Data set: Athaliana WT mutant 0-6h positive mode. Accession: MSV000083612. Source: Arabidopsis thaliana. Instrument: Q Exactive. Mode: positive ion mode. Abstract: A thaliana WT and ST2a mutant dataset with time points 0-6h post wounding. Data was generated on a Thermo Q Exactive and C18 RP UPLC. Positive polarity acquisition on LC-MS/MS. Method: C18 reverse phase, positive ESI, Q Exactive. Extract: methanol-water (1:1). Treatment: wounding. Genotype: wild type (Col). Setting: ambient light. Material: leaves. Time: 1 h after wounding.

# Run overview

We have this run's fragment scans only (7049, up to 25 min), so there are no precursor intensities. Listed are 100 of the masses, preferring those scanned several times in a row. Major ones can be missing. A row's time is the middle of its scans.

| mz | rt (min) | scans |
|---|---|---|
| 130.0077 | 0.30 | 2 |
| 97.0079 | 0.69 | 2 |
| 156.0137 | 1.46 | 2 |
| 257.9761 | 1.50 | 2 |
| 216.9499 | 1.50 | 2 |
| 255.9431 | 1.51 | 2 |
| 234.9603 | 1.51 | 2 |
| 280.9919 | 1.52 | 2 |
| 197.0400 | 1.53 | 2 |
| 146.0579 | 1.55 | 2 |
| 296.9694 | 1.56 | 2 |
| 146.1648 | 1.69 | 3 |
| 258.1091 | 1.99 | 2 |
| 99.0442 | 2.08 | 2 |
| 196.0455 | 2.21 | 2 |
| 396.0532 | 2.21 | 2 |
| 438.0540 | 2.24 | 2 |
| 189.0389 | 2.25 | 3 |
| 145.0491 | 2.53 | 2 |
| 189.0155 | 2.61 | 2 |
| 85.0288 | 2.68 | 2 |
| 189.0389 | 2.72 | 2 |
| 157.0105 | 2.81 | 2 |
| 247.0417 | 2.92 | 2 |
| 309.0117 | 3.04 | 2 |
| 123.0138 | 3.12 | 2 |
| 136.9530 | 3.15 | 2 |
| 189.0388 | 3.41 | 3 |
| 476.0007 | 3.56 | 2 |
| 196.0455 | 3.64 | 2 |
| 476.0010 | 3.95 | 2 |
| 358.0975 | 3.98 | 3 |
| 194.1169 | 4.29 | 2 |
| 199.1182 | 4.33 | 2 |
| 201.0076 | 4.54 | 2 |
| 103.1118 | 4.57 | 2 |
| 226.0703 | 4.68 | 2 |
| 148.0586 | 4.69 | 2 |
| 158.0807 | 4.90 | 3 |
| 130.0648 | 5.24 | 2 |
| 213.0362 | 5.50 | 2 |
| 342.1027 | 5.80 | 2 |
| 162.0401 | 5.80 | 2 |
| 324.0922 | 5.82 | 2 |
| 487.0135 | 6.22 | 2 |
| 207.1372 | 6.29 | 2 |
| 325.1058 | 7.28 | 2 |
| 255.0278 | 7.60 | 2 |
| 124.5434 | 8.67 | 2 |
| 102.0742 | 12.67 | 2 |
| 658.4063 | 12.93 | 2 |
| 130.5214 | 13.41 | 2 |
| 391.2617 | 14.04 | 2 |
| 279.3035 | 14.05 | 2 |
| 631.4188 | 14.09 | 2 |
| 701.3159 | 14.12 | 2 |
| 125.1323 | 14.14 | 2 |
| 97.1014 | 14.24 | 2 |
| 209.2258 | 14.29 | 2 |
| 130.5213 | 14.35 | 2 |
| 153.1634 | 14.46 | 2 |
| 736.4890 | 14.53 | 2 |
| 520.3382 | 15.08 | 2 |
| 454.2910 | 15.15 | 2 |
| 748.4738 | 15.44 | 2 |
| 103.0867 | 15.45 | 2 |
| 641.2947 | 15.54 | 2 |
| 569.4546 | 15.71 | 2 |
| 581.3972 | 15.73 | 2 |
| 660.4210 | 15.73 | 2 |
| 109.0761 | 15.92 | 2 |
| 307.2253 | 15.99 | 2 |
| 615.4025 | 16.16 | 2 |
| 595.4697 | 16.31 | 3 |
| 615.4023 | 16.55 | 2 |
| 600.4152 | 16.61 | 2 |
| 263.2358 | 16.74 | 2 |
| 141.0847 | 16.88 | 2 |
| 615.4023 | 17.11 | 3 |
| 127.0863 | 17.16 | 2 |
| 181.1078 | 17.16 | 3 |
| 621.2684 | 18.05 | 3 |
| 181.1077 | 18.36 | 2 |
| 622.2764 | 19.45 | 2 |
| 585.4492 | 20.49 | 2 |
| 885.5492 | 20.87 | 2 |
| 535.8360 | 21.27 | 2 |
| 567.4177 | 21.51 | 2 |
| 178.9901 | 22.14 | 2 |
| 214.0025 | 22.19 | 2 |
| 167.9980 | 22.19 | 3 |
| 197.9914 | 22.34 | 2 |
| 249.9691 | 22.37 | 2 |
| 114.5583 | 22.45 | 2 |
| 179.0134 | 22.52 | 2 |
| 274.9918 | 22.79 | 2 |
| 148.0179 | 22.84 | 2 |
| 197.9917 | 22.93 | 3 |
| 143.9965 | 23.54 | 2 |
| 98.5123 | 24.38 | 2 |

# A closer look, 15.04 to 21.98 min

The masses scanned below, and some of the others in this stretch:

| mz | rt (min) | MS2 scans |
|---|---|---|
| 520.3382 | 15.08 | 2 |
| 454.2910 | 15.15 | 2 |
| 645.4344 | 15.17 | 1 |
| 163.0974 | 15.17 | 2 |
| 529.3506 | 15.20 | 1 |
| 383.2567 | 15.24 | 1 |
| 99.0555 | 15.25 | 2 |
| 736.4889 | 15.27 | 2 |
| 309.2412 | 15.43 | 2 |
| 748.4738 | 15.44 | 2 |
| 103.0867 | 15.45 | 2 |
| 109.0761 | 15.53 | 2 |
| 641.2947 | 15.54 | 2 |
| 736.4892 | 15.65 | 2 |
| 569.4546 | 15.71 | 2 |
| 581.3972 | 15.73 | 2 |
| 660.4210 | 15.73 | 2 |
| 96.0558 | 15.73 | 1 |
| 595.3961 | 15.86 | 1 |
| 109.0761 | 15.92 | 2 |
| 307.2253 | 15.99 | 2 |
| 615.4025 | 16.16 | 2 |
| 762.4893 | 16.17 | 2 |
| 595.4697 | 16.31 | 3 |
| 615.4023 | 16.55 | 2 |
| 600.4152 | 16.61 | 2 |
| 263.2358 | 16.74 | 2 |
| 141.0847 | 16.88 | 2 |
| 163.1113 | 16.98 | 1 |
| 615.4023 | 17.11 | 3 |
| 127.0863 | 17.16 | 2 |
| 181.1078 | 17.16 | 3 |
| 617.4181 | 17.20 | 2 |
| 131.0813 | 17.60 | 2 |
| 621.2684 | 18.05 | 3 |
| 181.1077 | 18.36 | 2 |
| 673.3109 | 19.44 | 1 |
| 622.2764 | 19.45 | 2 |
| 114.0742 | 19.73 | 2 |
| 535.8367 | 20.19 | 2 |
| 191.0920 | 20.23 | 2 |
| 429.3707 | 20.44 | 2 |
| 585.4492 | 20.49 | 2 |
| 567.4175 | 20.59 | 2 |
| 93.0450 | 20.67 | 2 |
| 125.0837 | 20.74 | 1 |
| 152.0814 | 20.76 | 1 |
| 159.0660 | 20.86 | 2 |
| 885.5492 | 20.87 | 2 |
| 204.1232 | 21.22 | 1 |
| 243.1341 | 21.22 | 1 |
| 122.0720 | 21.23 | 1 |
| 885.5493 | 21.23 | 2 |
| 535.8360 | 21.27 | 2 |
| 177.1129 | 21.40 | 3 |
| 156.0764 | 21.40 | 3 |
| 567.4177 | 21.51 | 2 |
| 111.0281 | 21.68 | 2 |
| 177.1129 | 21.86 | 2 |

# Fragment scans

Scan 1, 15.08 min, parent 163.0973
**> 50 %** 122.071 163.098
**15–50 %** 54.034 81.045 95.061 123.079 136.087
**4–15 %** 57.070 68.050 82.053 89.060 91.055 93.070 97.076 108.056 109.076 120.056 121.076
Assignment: Ion formula C8H11N4+; adduct and structure open.
Annotated peaks:
163.098: precursor
136.087: C7H10N3+ (HCN lost)
123.079: C6H9N3+•
122.071: C6H8N3+ (C2H3N lost)
121.076: C7H9N2+ (CH2N2 lost)
120.056: C6H6N3+ (C2H5N lost)
109.076: C6H9N2+ (C2H2N2 lost)
108.056: C5H6N3+ (C3H5N lost)
97.076: C5H9N2+ (C3H2N2 lost)
95.061: C5H7N2+ (C3H4N2 lost)
81.045: C4H5N2+ (C4H6N2 lost)
68.050: C4H6N+ (C4H5N3 lost)
57.070: C4H9+ (C4H2N4 lost)
54.034: C3H4N+ (C5H7N3 lost)

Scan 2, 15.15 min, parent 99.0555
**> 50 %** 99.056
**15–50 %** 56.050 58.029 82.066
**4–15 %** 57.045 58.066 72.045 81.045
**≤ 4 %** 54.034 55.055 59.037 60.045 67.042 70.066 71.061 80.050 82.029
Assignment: Ion formula C4H7N2O+; adduct and structure open.
Annotated peaks:
99.056: precursor
82.029: C4H4NO+ (NH3 lost)
81.045: C4H5N2+ (H2O lost)
72.045: C3H6NO+ (HCN lost)
71.061: C3H7N2+ (CO lost)
58.029: C2H4NO+ (C2H3N lost)
57.045: C2H5N2+ (C2H2O lost)
56.050: C3H6N+ (HNCO lost)
54.034: C3H4N+ (CH3NO lost)

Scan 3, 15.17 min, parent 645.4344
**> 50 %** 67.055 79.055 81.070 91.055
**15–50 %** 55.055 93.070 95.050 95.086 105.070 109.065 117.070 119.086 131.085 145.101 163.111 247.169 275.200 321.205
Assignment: Ion formula C38H61O8+; adduct and structure open.
Annotated peaks:
321.205: C19H29O4+
275.200: C18H27O2+
247.169: C16H23O2+
163.111: C11H15O+
145.101: C11H13+
131.085: C10H11+
119.086: C9H11+
117.070: C9H9+
109.065: C7H9O+
105.070: C8H9+
95.086: C7H11+
95.050: C6H7O+
93.070: C7H9+
91.055: C7H7+
81.070: C6H9+
79.055: C6H7+
67.055: C5H7+
55.055: C4H7+

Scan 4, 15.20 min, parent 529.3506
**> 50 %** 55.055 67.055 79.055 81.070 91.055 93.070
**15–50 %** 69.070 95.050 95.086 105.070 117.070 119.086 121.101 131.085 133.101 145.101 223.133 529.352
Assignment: Ion formula C32H49O6+; adduct and structure open.
Annotated peaks:
529.352: precursor
223.133: C13H19O3+
145.101: C11H13+
133.101: C10H13+
131.085: C10H11+
121.101: C9H13+
119.086: C9H11+
117.070: C9H9+
105.070: C8H9+
95.086: C7H11+
95.050: C6H7O+
93.070: C7H9+
91.055: C7H7+
81.070: C6H9+
79.055: C6H7+
69.070: C5H9+
67.055: C5H7+
55.055: C4H7+

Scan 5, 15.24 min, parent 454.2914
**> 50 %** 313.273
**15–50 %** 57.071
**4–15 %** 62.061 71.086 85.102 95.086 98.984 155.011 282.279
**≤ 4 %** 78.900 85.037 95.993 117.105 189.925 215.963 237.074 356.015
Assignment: lysophosphatidylethanolamine; LPE 16:0; C21H44NO7P; [M+H]+.
Annotated peaks:
313.273: C19H37O3+ (C2H8NO4P lost)
282.279: C18H36NO+ (C3H9O6P lost)
155.011: C3H8O5P+
98.984: H4O4P+
95.086: C7H11+
85.102: C6H13+
71.086: C5H11+
62.061: C2H8NO+
57.071: C4H9+

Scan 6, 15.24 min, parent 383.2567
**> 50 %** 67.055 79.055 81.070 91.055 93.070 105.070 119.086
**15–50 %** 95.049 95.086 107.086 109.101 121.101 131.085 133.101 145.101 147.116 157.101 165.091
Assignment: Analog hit: 5-[2-(furan-3-yl)ethyl]-8-hydroxy-5,6,8a-trimethyl-3,4,4a,6,7,8-hexahydronaphthalene-1-carboxylic acid | CC1CC(O)C2(C)C(C(=O)O)=CCCC2C1(C)CCc1ccoc1 | [M+H-H2O]+ | delta +68.0626 | +C5H8. 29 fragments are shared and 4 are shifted. Ion formula C25H35O3+. The formula is firmer than the structure.
Annotated peaks:
157.101: C12H13+
147.116: C11H15+
145.101: C11H13+
133.101: C10H13+
131.085: C10H11+
121.101: C9H13+
119.086: C9H11+
109.101: C8H13+
107.086: C8H11+
105.070: C8H9+
95.086: C7H11+
95.049: C6H7O+
93.070: C7H9+
91.055: C7H7+
81.070: C6H9+
79.055: C6H7+
67.055: C5H7+

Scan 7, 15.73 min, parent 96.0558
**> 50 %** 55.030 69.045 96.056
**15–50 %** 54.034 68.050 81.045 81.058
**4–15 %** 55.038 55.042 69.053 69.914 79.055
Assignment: Best ion formula, uncertain: C4H6N3+.
Annotated peaks:
96.056: precursor
69.045: C3H5N2+ (HCN lost)
55.030: C2H3N2+ (C2H3N lost)
54.034: C3H4N+ (CH2N2 lost)
Structure candidates for C4H5N3 [M+H]+, most likely first:
2-aminopyrimidine, Nc1ncccn1 (0.14)
none of these (0.86)

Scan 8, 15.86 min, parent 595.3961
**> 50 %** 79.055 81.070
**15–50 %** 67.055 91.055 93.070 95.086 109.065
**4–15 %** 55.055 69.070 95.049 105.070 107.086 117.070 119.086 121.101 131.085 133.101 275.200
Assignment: Small ions: 133.101 C10H13+, 131.085 C10H11+, 121.101 C9H13+, 119.086 C9H11+, 117.070 C9H9+, 109.065 C7H9O+, 107.086 C8H11+, 105.070 C8H9+, 95.086 C7H11+, 95.049 C6H7O+, 93.070 C7H9+, 91.055 C7H7+, 81.070 C6H9+, 79.055 C6H7+, 69.070 C5H9+, 67.055 C5H7+, 55.055 C4H7+. Tentative formulas, best first: C37H55O6+, score 0.29. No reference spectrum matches.

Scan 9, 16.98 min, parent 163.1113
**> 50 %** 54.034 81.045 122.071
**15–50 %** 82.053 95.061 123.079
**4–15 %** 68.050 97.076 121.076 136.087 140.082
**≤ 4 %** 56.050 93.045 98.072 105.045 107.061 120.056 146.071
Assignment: Ion formula C11H15O+; adduct and structure open. Another ion of the same compound would help confirm this. Much of the strong signal is not assigned to this ion.

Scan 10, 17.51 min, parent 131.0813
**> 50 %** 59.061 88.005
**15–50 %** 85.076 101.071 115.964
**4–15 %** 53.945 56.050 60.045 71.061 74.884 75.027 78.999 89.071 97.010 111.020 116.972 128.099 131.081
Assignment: Best ion formula, uncertain: C5H11N2O2+. Much of the strong signal is not assigned to this ion.

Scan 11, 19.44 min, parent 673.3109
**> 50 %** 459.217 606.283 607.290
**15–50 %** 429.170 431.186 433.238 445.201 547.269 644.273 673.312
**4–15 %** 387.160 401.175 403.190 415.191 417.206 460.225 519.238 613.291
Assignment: Neutral losses: C2H4O2 to 613.291. Tentative formulas, best first: C38H45N2O9+, score 0.12. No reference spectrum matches.

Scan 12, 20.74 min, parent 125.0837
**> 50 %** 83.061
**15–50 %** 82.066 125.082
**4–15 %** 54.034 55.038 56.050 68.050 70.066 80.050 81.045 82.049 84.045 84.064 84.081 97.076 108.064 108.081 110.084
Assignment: Small ions: 108.081 C7H10N+, 97.076 C5H9N2+, 84.081 C5H10N+, 84.045 C4H6NO+, 83.061 C4H7N2+, 82.066 C5H8N+, 81.045 C4H5N2+, 80.050 C5H6N+, 70.066 C4H8N+, 68.050 C4H6N+, 56.050 C3H6N+, 54.034 C3H4N+. Formula: undetermined. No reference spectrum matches.

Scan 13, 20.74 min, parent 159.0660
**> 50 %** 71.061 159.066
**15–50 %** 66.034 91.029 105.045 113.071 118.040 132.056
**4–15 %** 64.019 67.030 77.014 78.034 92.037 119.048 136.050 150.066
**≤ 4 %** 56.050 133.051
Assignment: Ion formula C8H7N4+; adduct and structure open.
Annotated peaks:
159.066: precursor
133.051: C6H5N4+ (C2H2 lost)
132.056: C7H6N3+ (HCN lost)
118.040: C6H4N3+ (C2H3N lost)
105.045: C6H5N2+ (C2H2N2 lost)
91.029: C5H3N2+ (C3H4N2 lost)
78.034: C5H4N+ (C3H3N3 lost)
77.014: C4HN2+ (C4H6N2 lost)
67.030: C3H3N2+ (C5H4N2 lost)
66.034: C4H4N+ (C4H3N3 lost)
64.019: C4H2N+ (C4H5N3 lost)

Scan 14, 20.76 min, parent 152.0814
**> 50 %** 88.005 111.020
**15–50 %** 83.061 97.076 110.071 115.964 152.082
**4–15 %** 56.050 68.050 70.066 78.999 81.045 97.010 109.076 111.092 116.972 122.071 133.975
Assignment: Ion formula C7H10N3O+; adduct and structure open. Another ion of the same compound would help confirm this.

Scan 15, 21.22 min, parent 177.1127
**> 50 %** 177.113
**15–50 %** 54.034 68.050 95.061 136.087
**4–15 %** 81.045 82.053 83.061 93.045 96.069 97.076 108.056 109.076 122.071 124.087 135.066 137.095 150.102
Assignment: Ion formula C9H13N4+; adduct and structure open.
Annotated peaks:
177.113: precursor
150.102: C8H12N3+ (HCN lost)
137.095: C7H11N3+•
136.087: C7H10N3+ (C2H3N lost)
135.066: C6H7N4+ (C3H6 lost)
124.087: C6H10N3+ (C3H3N lost)
122.071: C6H8N3+ (C3H5N lost)
109.076: C6H9N2+ (C3H4N2 lost)
108.056: C5H6N3+ (C4H7N lost)
97.076: C5H9N2+ (C4H4N2 lost)
95.061: C5H7N2+ (C4H6N2 lost)
93.045: C5H5N2+ (C4H8N2 lost)
83.061: C4H7N2+ (C5H6N2 lost)
81.045: C4H5N2+ (C5H8N2 lost)
68.050: C4H6N+ (C5H7N3 lost)
54.034: C3H4N+ (C6H9N3 lost)

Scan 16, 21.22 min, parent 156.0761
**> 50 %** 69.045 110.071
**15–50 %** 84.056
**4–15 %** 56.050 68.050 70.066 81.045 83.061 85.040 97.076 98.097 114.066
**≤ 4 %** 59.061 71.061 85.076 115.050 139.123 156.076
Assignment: C6H10N3O2+; most likely C6H9N3O2 as [M+H]+. No structure assigned.
Annotated peaks:
156.076: precursor
114.066: C4H8N3O+ (C2H2O lost)
110.071: C5H8N3+ (CH2O2 lost)
97.076: C5H9N2+ (CHNO2 lost)
85.040: C3H5N2O+ (C3H5NO lost)
84.056: C3H6N3+ (C3H4O2 lost)
83.061: C4H7N2+ (C2H3NO2 lost)
81.045: C4H5N2+ (C2H5NO2 lost)
70.066: C4H8N+ (C2H2N2O2 lost)
69.045: C3H5N2+ (C3H5NO2 lost)
68.050: C4H6N+ (C2H4N2O2 lost)
56.050: C3H6N+ (C3H4N2O2 lost)
Structure candidates for C6H9N3O2 [M+H]+, most likely first:
histidine, NC(Cc1c[nH]cn1)C(=O)O (0.14)
3-(1-Pyrazolyl)-alanine, NC(Cn1cccn1)C(=O)O (0.07)
2-(pyrazol-1-ylamino)propanoic acid, CC(Nn1cccn1)C(=O)O (0.07)
none of these (0.72)

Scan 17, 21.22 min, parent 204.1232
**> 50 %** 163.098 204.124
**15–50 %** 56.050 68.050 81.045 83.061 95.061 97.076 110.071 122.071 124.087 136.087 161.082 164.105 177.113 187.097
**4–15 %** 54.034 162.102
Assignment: Ion formula C10H14N5+; adduct and structure open.
Annotated peaks:
204.124: precursor
187.097: C10H11N4+ (NH3 lost)
164.105: C8H12N4+•
163.098: C8H11N4+ (C2H3N lost)
162.102: C9H12N3+ (CH2N2 lost)
161.082: C8H9N4+ (C2H5N lost)
136.087: C7H10N3+ (C3H4N2 lost)
124.087: C6H10N3+ (C4H4N2 lost)
122.071: C6H8N3+ (C4H6N2 lost)
110.071: C5H8N3+ (C5H6N2 lost)
97.076: C5H9N2+ (C5H5N3 lost)
95.061: C5H7N2+ (C5H7N3 lost)
83.061: C4H7N2+ (C6H7N3 lost)
81.045: C4H5N2+ (C6H9N3 lost)
68.050: C4H6N+ (C6H8N4 lost)
56.050: C3H6N+ (C7H8N4 lost)
54.034: C3H4N+ (C7H10N4 lost)

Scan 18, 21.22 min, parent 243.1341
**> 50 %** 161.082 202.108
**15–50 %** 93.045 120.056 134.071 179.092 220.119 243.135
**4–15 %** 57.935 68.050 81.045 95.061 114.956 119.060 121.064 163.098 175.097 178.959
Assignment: Ion formula C12H15N6+; adduct and structure open. Another ion of the same compound would help confirm this.
Annotated peaks:
243.135: precursor
202.108: C10H12N5+ (C2H3N lost)
175.097: C9H11N4+ (C3H4N2 lost)
163.098: C8H11N4+ (C4H4N2 lost)
161.082: C8H9N4+ (C4H6N2 lost)
134.071: C7H8N3+ (C5H7N3 lost)
120.056: C6H6N3+ (C6H9N3 lost)
119.060: C7H7N2+ (C5H8N4 lost)
95.061: C5H7N2+ (C7H8N4 lost)
93.045: C5H5N2+ (C7H10N4 lost)
81.045: C4H5N2+ (C8H10N4 lost)
68.050: C4H6N+ (C8H9N5 lost)

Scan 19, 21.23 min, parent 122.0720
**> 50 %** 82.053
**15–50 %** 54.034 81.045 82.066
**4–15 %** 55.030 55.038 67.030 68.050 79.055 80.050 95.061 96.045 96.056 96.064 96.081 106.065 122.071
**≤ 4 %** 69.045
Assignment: Ion formula C6H8N3+; adduct and structure open.
Annotated peaks:
122.071: precursor
96.056: C4H6N3+ (C2H2 lost)
95.061: C5H7N2+ (HCN lost)
82.066: C5H8N+ (CN2 lost)
81.045: C4H5N2+ (C2H3N lost)
80.050: C5H6N+ (CH2N2 lost)
68.050: C4H6N+ (C2H2N2 lost)
67.030: C3H3N2+ (C3H5N lost)
55.030: C2H3N2+ (C4H5N lost)
54.034: C3H4N+ (C3H4N2 lost)

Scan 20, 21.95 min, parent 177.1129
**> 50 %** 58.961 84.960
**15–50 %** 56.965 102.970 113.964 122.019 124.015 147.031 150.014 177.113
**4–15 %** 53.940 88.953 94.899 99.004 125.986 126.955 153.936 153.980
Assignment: Ion formula C9H13N4+; adduct and structure open. This scan alone may not settle the call. Much of the strong signal is not assigned to this ion.

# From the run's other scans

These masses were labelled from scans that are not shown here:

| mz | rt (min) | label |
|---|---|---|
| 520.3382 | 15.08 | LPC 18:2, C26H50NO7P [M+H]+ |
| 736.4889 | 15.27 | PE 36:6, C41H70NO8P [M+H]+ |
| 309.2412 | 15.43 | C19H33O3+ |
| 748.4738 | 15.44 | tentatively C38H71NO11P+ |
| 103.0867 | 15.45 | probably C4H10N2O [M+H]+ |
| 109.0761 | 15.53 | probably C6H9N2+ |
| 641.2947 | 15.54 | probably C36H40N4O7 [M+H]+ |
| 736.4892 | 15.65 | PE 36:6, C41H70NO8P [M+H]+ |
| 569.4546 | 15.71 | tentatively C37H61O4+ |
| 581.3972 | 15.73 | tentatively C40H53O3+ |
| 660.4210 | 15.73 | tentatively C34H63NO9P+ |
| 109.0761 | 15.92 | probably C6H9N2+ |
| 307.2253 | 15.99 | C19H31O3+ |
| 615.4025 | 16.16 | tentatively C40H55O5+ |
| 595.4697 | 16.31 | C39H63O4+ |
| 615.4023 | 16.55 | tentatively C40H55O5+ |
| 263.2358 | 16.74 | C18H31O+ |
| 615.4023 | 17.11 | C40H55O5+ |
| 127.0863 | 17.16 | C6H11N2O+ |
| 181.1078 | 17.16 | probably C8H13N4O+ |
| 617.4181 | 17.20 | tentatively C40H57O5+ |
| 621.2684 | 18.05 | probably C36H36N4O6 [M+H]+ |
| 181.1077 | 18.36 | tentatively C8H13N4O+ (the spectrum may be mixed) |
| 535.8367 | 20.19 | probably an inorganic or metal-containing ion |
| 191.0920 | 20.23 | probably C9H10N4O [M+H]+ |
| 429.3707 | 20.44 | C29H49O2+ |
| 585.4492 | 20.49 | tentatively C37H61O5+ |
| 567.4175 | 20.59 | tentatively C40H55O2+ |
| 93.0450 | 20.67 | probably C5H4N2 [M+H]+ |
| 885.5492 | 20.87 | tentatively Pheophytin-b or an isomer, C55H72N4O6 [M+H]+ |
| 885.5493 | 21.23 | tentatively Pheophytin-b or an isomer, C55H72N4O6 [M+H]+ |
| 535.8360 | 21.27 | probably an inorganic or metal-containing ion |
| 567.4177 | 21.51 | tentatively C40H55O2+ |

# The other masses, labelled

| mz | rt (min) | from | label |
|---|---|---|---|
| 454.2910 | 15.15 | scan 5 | LPE 16:0, C21H44NO7P [M+H]+ |
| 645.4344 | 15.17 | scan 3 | C38H61O8+ |
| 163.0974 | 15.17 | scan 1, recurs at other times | C8H11N4+ (perhaps background, or a peak's tail) |
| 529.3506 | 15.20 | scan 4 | C32H49O6+ |
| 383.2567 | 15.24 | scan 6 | C25H35O3+ |
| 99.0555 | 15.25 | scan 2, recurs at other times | C4H7N2O+ (perhaps background, or a peak's tail) |
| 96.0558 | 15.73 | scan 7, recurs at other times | tentatively C4H6N3+ (perhaps background, or a peak's tail) |
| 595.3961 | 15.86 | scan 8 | unknown |
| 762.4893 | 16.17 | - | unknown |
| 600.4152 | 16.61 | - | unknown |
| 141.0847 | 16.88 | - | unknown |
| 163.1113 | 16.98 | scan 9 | probably C11H15O+ (the spectrum may be mixed) |
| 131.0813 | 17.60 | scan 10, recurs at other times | tentatively C5H11N2O2+ (the spectrum may be mixed) (perhaps background, or a peak's tail) |
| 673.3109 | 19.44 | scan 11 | unknown |
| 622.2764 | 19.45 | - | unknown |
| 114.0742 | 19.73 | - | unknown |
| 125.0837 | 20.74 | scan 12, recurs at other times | unknown (perhaps background, or a peak's tail) |
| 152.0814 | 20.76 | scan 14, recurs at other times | probably C7H10N3O+ (perhaps background, or a peak's tail) |
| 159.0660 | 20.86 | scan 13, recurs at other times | C8H7N4+ (perhaps background, or a peak's tail) |
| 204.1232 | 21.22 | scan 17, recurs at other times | C10H14N5+ (perhaps background, or a peak's tail) |
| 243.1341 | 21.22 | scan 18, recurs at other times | probably C12H15N6+ (perhaps background, or a peak's tail) |
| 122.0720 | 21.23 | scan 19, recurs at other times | C6H8N3+ (perhaps background, or a peak's tail) |
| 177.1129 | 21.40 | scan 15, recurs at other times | C9H13N4+ (perhaps background, or a peak's tail) |
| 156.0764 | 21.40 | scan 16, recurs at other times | probably C6H9N3O2 [M+H]+ (perhaps background, or a peak's tail) |
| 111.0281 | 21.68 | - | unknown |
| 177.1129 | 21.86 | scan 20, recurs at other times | probably C9H13N4+ (the spectrum may be mixed) (perhaps background, or a peak's tail) |